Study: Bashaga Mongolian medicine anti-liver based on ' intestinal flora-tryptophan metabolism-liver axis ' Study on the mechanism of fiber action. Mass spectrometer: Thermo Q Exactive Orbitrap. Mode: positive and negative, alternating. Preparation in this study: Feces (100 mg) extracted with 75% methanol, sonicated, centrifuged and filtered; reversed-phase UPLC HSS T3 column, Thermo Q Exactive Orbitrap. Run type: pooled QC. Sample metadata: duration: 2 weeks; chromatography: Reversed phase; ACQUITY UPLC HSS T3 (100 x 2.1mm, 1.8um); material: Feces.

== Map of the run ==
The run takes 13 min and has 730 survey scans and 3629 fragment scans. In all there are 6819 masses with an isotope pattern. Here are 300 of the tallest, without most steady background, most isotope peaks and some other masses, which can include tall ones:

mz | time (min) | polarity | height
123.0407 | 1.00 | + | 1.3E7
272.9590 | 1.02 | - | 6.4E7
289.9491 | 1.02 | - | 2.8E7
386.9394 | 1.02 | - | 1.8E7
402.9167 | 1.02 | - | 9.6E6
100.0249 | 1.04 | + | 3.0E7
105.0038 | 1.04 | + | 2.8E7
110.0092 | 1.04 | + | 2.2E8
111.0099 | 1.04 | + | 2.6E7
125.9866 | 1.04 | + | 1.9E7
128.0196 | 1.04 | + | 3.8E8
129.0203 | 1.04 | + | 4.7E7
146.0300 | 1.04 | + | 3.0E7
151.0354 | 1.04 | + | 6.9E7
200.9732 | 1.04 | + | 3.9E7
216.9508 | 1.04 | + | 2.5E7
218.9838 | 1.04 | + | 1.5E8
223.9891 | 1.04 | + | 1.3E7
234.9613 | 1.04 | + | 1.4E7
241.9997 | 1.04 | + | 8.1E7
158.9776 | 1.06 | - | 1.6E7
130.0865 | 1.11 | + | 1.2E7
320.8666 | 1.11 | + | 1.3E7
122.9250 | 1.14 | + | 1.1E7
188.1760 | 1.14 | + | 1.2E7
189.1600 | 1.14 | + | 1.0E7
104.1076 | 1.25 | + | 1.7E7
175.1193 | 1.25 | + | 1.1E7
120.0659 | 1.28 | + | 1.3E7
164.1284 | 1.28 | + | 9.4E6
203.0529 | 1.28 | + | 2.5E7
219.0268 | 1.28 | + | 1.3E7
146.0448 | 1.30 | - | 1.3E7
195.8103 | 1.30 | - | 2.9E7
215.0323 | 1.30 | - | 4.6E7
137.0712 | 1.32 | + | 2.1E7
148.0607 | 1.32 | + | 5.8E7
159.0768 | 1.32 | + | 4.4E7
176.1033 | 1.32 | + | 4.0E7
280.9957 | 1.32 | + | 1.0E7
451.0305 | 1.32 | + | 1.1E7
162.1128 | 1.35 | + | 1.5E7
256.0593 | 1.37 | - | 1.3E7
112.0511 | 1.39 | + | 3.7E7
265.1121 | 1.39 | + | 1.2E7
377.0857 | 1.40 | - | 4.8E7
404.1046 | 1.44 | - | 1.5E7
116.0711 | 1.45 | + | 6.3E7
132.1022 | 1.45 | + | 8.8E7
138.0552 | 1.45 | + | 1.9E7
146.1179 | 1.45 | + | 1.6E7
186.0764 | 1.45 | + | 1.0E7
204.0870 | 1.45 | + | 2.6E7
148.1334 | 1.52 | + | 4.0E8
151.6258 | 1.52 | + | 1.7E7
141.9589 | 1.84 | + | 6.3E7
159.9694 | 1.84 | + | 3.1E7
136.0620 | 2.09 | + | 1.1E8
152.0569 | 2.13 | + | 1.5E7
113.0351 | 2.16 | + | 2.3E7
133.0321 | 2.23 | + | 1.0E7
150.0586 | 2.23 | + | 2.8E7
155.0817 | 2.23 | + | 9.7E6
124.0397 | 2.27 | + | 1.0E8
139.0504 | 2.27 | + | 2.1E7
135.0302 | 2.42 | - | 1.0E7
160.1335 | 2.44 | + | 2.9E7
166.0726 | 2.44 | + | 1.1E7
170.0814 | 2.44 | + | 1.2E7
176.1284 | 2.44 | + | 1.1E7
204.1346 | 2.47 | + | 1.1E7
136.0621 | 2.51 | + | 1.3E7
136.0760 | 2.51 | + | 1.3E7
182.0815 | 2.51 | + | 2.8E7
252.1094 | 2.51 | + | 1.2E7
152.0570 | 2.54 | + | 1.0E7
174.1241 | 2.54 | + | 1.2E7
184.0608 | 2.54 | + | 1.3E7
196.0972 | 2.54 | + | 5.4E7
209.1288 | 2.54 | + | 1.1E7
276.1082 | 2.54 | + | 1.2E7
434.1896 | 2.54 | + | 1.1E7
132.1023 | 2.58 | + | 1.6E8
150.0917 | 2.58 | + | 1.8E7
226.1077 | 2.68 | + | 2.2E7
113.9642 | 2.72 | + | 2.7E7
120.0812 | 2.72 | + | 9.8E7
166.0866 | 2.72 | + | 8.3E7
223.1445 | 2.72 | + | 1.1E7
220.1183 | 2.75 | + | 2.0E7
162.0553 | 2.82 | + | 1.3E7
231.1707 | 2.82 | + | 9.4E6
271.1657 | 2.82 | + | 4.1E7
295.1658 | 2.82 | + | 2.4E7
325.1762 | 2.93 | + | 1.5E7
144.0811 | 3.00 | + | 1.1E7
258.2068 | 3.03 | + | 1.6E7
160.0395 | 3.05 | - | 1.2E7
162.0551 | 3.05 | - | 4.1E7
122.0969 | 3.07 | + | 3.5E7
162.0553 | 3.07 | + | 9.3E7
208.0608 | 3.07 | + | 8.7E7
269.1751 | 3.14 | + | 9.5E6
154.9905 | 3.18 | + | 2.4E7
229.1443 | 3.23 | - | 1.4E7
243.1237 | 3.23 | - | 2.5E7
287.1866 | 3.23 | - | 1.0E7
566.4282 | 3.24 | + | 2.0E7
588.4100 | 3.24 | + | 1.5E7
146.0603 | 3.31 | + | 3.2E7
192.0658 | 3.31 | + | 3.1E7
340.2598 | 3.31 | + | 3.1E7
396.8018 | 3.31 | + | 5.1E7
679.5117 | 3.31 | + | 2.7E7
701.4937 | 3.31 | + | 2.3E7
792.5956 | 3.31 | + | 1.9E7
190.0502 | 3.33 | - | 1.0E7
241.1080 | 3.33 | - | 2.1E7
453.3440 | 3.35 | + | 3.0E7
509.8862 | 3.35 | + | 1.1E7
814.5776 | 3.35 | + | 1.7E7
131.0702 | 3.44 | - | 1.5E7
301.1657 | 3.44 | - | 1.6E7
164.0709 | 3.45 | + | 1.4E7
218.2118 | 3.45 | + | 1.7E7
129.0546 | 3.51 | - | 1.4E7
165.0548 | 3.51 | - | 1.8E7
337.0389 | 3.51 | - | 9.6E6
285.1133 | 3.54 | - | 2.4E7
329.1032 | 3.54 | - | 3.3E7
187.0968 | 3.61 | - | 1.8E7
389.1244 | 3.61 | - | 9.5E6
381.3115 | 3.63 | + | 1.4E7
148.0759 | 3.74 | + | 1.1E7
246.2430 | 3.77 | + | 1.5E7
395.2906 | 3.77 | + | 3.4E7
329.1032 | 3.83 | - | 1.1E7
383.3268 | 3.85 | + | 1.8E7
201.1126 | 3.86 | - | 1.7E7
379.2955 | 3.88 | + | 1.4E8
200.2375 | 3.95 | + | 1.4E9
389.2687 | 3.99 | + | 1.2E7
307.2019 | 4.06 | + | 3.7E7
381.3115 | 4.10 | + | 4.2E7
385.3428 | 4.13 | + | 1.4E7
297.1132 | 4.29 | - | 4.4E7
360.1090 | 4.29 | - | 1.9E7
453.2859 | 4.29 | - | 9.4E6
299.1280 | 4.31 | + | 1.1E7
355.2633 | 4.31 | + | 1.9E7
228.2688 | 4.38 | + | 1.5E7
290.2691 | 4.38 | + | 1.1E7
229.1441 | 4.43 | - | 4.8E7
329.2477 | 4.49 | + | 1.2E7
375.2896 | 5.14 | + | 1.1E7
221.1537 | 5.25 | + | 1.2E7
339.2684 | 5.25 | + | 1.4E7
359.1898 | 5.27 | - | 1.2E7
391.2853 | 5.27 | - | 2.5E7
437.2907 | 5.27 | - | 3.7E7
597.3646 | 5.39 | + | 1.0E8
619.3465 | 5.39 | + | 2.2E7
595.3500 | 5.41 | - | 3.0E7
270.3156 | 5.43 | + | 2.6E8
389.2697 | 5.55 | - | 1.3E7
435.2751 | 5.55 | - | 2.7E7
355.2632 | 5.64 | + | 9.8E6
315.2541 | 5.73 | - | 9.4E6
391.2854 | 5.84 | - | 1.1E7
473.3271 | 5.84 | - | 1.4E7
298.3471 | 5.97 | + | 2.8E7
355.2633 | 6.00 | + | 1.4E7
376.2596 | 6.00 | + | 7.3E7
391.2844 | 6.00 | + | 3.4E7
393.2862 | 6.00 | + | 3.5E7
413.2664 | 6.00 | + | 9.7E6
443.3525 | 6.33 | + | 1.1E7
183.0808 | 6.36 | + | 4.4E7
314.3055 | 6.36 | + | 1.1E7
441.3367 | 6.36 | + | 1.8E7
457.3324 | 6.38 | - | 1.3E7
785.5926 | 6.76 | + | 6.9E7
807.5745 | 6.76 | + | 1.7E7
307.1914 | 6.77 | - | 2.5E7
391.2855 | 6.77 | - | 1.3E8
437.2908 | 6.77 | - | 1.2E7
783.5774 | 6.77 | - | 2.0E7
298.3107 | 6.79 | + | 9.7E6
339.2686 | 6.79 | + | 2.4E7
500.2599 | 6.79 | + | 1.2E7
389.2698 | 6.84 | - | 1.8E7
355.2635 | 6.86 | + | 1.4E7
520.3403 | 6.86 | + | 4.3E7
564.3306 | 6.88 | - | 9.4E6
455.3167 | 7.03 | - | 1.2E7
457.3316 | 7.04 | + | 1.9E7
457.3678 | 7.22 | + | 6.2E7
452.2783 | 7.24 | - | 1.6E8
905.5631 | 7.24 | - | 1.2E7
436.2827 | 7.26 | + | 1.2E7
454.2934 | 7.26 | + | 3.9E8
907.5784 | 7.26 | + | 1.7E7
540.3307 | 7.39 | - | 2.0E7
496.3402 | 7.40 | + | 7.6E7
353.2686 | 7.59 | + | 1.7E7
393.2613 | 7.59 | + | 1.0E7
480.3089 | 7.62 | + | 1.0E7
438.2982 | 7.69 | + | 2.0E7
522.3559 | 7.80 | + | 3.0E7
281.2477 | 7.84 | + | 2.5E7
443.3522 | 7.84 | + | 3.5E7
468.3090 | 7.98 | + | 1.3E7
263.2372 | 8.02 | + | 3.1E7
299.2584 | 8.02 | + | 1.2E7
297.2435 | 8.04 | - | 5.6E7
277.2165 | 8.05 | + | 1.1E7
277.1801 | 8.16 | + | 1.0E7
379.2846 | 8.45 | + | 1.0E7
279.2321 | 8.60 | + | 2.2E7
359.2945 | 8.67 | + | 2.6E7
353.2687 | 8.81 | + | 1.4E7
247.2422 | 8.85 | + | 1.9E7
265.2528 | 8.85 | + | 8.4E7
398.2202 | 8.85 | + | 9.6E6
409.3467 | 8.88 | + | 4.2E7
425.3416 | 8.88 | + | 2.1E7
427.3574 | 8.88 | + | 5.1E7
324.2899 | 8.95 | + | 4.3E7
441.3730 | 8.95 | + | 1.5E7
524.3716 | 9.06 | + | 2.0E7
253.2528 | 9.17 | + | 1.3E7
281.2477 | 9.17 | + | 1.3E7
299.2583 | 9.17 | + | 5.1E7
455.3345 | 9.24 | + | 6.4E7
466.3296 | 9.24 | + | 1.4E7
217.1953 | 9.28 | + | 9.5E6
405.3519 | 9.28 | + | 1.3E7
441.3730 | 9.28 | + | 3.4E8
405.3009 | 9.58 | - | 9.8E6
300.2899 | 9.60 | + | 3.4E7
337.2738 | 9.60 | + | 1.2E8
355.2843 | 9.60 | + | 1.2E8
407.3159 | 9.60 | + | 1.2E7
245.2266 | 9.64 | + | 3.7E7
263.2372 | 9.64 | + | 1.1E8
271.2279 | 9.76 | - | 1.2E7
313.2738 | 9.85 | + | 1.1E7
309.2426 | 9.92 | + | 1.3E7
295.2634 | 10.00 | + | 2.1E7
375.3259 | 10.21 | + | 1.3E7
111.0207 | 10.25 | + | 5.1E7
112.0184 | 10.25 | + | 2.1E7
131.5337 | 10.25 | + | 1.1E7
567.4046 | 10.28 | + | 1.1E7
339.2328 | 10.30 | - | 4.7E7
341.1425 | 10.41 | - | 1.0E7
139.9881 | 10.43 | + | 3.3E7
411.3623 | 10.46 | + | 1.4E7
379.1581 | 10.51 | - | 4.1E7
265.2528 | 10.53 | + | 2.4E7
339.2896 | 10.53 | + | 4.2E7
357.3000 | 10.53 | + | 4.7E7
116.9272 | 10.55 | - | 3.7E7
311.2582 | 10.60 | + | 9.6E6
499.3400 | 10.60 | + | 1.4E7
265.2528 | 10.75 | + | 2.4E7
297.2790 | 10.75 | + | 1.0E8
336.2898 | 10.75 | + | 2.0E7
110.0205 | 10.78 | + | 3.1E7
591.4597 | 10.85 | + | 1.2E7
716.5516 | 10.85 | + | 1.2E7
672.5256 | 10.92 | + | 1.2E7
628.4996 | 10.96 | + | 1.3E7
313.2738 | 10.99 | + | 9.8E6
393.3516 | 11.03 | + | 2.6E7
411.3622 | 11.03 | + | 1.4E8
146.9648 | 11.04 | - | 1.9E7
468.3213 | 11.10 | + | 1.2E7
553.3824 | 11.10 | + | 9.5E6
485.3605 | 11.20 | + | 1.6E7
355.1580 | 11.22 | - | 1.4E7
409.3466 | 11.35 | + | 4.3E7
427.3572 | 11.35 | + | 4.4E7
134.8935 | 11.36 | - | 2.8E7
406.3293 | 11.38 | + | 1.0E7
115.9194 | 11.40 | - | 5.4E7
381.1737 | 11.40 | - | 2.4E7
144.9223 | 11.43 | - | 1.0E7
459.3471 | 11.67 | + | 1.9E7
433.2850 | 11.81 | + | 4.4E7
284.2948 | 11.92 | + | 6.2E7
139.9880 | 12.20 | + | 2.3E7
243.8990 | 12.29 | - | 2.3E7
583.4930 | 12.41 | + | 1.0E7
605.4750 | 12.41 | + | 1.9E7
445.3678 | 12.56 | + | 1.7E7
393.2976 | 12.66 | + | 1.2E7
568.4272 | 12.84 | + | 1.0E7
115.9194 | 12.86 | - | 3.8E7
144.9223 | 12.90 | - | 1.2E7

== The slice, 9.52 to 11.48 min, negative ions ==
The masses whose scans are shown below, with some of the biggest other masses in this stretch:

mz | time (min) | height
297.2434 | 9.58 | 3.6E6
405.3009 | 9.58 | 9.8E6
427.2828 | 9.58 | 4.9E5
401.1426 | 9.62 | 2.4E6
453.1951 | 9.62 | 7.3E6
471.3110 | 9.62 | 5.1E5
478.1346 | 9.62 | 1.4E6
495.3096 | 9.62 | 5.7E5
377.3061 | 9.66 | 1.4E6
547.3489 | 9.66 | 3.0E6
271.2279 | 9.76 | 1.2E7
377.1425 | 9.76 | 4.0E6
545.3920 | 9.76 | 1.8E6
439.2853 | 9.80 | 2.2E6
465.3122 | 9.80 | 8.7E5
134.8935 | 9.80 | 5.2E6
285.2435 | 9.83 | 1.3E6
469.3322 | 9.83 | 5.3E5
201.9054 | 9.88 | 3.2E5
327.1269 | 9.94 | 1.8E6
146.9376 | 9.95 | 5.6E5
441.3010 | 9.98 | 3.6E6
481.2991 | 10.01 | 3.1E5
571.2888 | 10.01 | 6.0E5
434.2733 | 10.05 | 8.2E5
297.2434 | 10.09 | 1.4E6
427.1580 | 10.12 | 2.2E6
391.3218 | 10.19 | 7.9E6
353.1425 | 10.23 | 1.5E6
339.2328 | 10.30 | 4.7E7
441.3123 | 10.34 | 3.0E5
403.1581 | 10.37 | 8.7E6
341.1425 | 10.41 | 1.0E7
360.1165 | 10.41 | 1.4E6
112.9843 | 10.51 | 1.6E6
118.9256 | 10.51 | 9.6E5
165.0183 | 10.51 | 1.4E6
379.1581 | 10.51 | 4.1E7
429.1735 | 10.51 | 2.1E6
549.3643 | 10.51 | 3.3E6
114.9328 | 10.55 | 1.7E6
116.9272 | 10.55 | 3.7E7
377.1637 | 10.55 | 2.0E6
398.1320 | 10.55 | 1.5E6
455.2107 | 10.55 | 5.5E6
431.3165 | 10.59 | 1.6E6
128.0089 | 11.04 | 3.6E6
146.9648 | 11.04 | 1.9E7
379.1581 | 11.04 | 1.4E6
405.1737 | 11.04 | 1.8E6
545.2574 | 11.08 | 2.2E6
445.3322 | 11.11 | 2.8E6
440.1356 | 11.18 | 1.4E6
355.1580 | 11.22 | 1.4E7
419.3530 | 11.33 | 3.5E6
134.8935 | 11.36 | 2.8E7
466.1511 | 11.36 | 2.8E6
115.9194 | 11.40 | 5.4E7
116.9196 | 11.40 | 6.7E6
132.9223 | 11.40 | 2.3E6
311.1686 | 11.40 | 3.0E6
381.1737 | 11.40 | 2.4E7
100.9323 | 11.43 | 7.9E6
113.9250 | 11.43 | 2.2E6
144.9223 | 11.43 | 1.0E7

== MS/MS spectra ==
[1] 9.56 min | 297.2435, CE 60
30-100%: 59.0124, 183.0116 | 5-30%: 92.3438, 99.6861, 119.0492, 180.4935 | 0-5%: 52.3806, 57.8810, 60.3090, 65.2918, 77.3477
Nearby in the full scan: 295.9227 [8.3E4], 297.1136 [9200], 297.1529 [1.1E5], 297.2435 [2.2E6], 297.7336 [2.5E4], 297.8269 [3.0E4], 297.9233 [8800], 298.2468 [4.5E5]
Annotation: Ion formula probably C18H33O3-.

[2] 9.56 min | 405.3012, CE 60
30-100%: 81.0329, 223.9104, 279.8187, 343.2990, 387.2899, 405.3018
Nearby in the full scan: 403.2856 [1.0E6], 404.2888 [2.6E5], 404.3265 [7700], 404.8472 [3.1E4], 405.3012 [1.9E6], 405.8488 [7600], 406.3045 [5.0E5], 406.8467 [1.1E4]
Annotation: Ion formula probably C25H41O4-.

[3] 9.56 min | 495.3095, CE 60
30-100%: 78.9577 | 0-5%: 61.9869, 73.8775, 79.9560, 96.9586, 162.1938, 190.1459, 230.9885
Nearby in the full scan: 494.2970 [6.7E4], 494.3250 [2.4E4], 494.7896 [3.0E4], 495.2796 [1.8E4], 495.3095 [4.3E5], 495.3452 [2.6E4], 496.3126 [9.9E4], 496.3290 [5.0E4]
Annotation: Ion formula probably C24H48O8P-. This scan alone may not settle the call.

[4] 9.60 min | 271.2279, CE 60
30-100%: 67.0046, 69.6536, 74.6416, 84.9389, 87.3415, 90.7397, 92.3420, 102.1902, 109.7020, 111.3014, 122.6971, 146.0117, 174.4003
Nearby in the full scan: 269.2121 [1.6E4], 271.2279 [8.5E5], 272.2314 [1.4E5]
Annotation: Ion formula probably C16H31O3-. Much of the strong signal is not assigned to this ion.

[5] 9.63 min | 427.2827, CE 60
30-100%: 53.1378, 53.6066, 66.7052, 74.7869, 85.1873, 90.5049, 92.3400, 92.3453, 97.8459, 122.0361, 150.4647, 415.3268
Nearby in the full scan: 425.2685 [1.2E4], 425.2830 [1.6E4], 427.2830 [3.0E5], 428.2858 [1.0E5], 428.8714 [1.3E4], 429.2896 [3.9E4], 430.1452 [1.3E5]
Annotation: Ion formula probably C25H40NaO4-. This ion alone may not settle the call. Much of the strong signal is not assigned to this ion.

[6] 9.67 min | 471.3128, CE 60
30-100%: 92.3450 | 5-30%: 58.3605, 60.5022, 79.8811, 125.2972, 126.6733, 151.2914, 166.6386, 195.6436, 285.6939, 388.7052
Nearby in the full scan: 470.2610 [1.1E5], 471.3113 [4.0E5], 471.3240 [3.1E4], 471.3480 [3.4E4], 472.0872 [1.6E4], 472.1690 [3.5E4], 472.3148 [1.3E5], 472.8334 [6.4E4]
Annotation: Ion formula probably C29H43O5-. This scan alone may not settle the call. Much of the strong signal is not assigned to this ion.

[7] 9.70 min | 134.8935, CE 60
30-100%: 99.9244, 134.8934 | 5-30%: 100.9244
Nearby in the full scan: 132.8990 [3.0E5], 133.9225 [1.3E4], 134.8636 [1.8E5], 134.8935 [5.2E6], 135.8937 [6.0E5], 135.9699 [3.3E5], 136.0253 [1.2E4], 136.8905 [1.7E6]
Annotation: Reads as inorganic or metal-containing ion. This scan alone may not settle the call. Estimated probability 0.78.

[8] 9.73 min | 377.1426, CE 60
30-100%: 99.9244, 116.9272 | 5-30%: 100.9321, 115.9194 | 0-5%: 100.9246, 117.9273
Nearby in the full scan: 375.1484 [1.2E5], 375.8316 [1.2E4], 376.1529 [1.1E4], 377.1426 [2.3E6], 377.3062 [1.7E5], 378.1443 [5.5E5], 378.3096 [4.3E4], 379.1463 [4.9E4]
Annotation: Probably not a sample metabolite as such: iron adduct ion, FeC16H32NO3Cl-. Estimated probability 0.59.

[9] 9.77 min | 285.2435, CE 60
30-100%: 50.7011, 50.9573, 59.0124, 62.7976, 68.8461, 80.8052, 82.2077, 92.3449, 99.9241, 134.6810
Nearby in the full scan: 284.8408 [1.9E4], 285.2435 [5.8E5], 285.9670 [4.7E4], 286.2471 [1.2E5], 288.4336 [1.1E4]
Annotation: Ion formula probably C17H33O3-. This scan alone may not settle the call. Much of the strong signal is not assigned to this ion.

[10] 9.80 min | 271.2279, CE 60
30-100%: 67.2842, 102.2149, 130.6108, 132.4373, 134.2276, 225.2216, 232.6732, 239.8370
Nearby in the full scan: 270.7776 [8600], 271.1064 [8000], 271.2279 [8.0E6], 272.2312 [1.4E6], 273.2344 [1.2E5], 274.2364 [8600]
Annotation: Ion formula probably C16H31O3-. This scan alone may not settle the call. Much of the strong signal is not assigned to this ion.

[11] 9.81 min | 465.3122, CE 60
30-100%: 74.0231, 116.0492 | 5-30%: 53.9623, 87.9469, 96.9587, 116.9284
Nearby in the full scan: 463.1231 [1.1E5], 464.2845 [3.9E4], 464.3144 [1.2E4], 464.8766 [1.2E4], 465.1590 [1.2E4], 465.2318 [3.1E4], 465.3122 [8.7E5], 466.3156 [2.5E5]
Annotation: Ion formula probably C29H41N2O3-. This scan alone may not settle the call. Much of the strong signal is not assigned to this ion.

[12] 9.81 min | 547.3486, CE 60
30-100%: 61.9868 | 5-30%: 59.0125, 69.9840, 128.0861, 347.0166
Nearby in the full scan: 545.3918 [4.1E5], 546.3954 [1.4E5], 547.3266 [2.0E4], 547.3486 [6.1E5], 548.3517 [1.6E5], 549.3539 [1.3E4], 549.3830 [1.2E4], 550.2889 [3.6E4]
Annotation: Ion formula probably C28H51O10-. This scan alone may not settle the call. Much of the strong signal is not assigned to this ion.

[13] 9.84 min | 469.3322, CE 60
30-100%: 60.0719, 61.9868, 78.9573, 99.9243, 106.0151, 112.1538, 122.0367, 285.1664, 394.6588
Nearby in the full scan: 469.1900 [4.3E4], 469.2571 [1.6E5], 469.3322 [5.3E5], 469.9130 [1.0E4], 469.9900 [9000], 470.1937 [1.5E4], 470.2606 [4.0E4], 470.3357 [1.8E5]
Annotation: Ion formula probably C30H45O4-. This scan alone may not settle the call. Much of the strong signal is not assigned to this ion.

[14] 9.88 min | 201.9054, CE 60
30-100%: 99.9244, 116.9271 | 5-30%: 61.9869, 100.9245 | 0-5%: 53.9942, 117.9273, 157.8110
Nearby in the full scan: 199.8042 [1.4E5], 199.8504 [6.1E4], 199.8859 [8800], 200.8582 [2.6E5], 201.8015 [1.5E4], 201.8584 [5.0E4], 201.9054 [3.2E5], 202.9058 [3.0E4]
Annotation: Reads as inorganic or metal-containing ion. Estimated probability 0.80.

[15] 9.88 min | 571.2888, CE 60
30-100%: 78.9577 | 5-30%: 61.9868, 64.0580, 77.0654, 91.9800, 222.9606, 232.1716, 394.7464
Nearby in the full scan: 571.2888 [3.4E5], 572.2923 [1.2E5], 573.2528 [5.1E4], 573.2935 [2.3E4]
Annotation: Ion formula probably C25H48O12P-. This scan alone may not settle the call.

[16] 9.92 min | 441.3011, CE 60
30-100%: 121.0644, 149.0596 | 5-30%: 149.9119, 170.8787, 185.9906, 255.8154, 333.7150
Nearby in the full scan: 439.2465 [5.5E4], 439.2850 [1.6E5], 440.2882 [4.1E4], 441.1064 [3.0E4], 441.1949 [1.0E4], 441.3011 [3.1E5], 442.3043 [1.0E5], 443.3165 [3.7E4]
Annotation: Ion formula probably C28H41O4-. This scan alone may not settle the call.

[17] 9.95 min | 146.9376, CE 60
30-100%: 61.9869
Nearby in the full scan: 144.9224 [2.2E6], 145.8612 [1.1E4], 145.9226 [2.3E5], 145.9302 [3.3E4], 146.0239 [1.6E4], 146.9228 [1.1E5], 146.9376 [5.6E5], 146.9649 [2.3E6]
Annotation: Reads as inorganic or metal-containing ion. Estimated probability 0.80. The spectrum may be mixed.

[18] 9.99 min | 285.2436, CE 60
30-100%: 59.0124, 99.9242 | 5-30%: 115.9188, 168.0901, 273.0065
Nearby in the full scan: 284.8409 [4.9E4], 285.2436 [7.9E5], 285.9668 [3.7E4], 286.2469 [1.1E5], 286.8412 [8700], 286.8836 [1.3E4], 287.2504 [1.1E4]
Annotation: Ion formula probably C17H33O3-. Much of the strong signal is not assigned to this ion.

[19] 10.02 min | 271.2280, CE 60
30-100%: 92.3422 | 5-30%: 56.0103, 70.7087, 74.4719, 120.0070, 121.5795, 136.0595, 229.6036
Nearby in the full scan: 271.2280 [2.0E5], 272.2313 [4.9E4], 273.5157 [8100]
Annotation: Ion formula probably C16H31O3-. Much of the strong signal is not assigned to this ion.

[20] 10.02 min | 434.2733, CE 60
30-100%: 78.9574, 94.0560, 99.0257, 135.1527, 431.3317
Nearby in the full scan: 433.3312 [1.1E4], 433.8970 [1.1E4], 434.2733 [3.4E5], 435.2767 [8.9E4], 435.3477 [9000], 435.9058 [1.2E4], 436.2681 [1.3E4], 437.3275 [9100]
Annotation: Ion formula probably C25H40NO3S-. This scan alone may not settle the call. Much of the strong signal is not assigned to this ion.

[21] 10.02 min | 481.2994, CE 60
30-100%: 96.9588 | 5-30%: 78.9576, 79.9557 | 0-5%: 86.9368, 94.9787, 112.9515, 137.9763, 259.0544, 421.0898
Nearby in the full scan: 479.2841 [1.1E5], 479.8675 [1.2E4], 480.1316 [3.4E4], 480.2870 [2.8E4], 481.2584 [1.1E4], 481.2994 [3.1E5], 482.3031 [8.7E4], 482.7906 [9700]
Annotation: The ion is C27H45O5S-. This scan alone may not settle the call.

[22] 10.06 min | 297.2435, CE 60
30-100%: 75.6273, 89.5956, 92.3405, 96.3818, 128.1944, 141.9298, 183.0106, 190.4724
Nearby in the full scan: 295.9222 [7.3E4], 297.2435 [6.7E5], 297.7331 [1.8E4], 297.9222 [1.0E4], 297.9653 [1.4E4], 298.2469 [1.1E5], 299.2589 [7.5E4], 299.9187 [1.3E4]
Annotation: The ion is C18H33O3-. This scan alone may not settle the call. Much of the strong signal is not assigned to this ion.

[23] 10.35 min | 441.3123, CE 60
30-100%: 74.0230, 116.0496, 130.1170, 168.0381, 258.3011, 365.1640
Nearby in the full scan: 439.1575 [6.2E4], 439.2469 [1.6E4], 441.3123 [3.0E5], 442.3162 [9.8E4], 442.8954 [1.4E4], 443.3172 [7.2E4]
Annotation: Ion formula probably C27H41N2O3-. Much of the strong signal is not assigned to this ion.

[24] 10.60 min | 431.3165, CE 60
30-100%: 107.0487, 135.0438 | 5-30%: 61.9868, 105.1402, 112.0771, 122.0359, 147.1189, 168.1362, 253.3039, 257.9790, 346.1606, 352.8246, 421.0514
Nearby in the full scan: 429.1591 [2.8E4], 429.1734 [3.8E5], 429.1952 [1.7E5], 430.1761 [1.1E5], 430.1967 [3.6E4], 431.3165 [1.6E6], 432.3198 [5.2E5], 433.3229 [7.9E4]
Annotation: By mass alone: 147.1189 C11H15-, 112.0771 C6H10NO-.

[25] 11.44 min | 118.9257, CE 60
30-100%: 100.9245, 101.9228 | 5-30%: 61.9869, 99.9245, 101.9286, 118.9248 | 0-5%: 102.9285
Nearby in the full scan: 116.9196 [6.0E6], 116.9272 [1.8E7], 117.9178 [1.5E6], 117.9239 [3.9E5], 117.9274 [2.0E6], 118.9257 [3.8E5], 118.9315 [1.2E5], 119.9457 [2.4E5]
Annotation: Reads as inorganic or metal-containing ion. Estimated probability 0.80.

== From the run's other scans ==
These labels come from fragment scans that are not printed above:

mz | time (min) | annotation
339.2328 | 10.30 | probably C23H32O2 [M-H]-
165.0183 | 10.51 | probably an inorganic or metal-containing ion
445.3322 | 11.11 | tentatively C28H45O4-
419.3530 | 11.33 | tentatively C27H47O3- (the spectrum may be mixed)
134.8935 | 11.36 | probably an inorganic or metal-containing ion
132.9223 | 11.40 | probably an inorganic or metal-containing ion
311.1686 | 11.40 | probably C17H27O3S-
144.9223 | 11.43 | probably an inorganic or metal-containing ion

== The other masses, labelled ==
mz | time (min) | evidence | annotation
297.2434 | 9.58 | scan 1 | tentatively C18H33O3-
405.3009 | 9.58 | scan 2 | tentatively C25H41O4-
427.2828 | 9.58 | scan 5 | tentatively C25H40NaO4- (the spectrum may be mixed)
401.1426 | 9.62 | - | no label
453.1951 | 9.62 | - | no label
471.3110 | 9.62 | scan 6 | tentatively C29H43O5- (the spectrum may be mixed)
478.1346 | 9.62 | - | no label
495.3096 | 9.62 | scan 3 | tentatively C24H48O8P-
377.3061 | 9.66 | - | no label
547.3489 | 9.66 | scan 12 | tentatively C28H51O10- (the spectrum may be mixed)
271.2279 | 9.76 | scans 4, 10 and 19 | tentatively C16H31O3- (the spectrum may be mixed)
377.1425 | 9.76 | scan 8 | probably an iron adduct ion
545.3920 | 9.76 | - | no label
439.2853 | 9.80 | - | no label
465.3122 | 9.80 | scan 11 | tentatively C29H41N2O3- (the spectrum may be mixed)
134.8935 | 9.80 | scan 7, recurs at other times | probably an inorganic or metal-containing ion (perhaps background, or a peak's tail)
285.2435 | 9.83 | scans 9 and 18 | tentatively C17H33O3- (the spectrum may be mixed)
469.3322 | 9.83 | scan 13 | tentatively C30H45O4- (the spectrum may be mixed)
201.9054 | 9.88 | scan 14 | probably an inorganic or metal-containing ion
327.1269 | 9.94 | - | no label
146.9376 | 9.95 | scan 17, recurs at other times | probably an inorganic or metal-containing ion (perhaps background, or a peak's tail)
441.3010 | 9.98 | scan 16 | tentatively C28H41O4-
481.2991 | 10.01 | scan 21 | probably C27H45O5S-
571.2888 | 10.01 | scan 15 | tentatively C25H48O12P-
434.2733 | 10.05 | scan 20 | tentatively C25H40NO3S- (the spectrum may be mixed)
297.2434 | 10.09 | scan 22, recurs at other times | probably C18H33O3- (the spectrum may be mixed) (perhaps background, or a peak's tail)
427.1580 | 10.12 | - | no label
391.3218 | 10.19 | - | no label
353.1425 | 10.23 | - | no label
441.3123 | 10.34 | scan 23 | tentatively C27H41N2O3- (the spectrum may be mixed)
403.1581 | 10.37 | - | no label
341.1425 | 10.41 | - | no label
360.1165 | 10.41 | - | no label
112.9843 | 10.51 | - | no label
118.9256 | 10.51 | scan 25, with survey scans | probably an isotope peak of 116.9272
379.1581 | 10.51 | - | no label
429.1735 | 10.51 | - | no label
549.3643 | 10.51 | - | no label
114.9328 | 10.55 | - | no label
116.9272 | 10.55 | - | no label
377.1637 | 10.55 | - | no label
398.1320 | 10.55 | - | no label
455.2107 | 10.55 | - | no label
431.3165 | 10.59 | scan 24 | no label
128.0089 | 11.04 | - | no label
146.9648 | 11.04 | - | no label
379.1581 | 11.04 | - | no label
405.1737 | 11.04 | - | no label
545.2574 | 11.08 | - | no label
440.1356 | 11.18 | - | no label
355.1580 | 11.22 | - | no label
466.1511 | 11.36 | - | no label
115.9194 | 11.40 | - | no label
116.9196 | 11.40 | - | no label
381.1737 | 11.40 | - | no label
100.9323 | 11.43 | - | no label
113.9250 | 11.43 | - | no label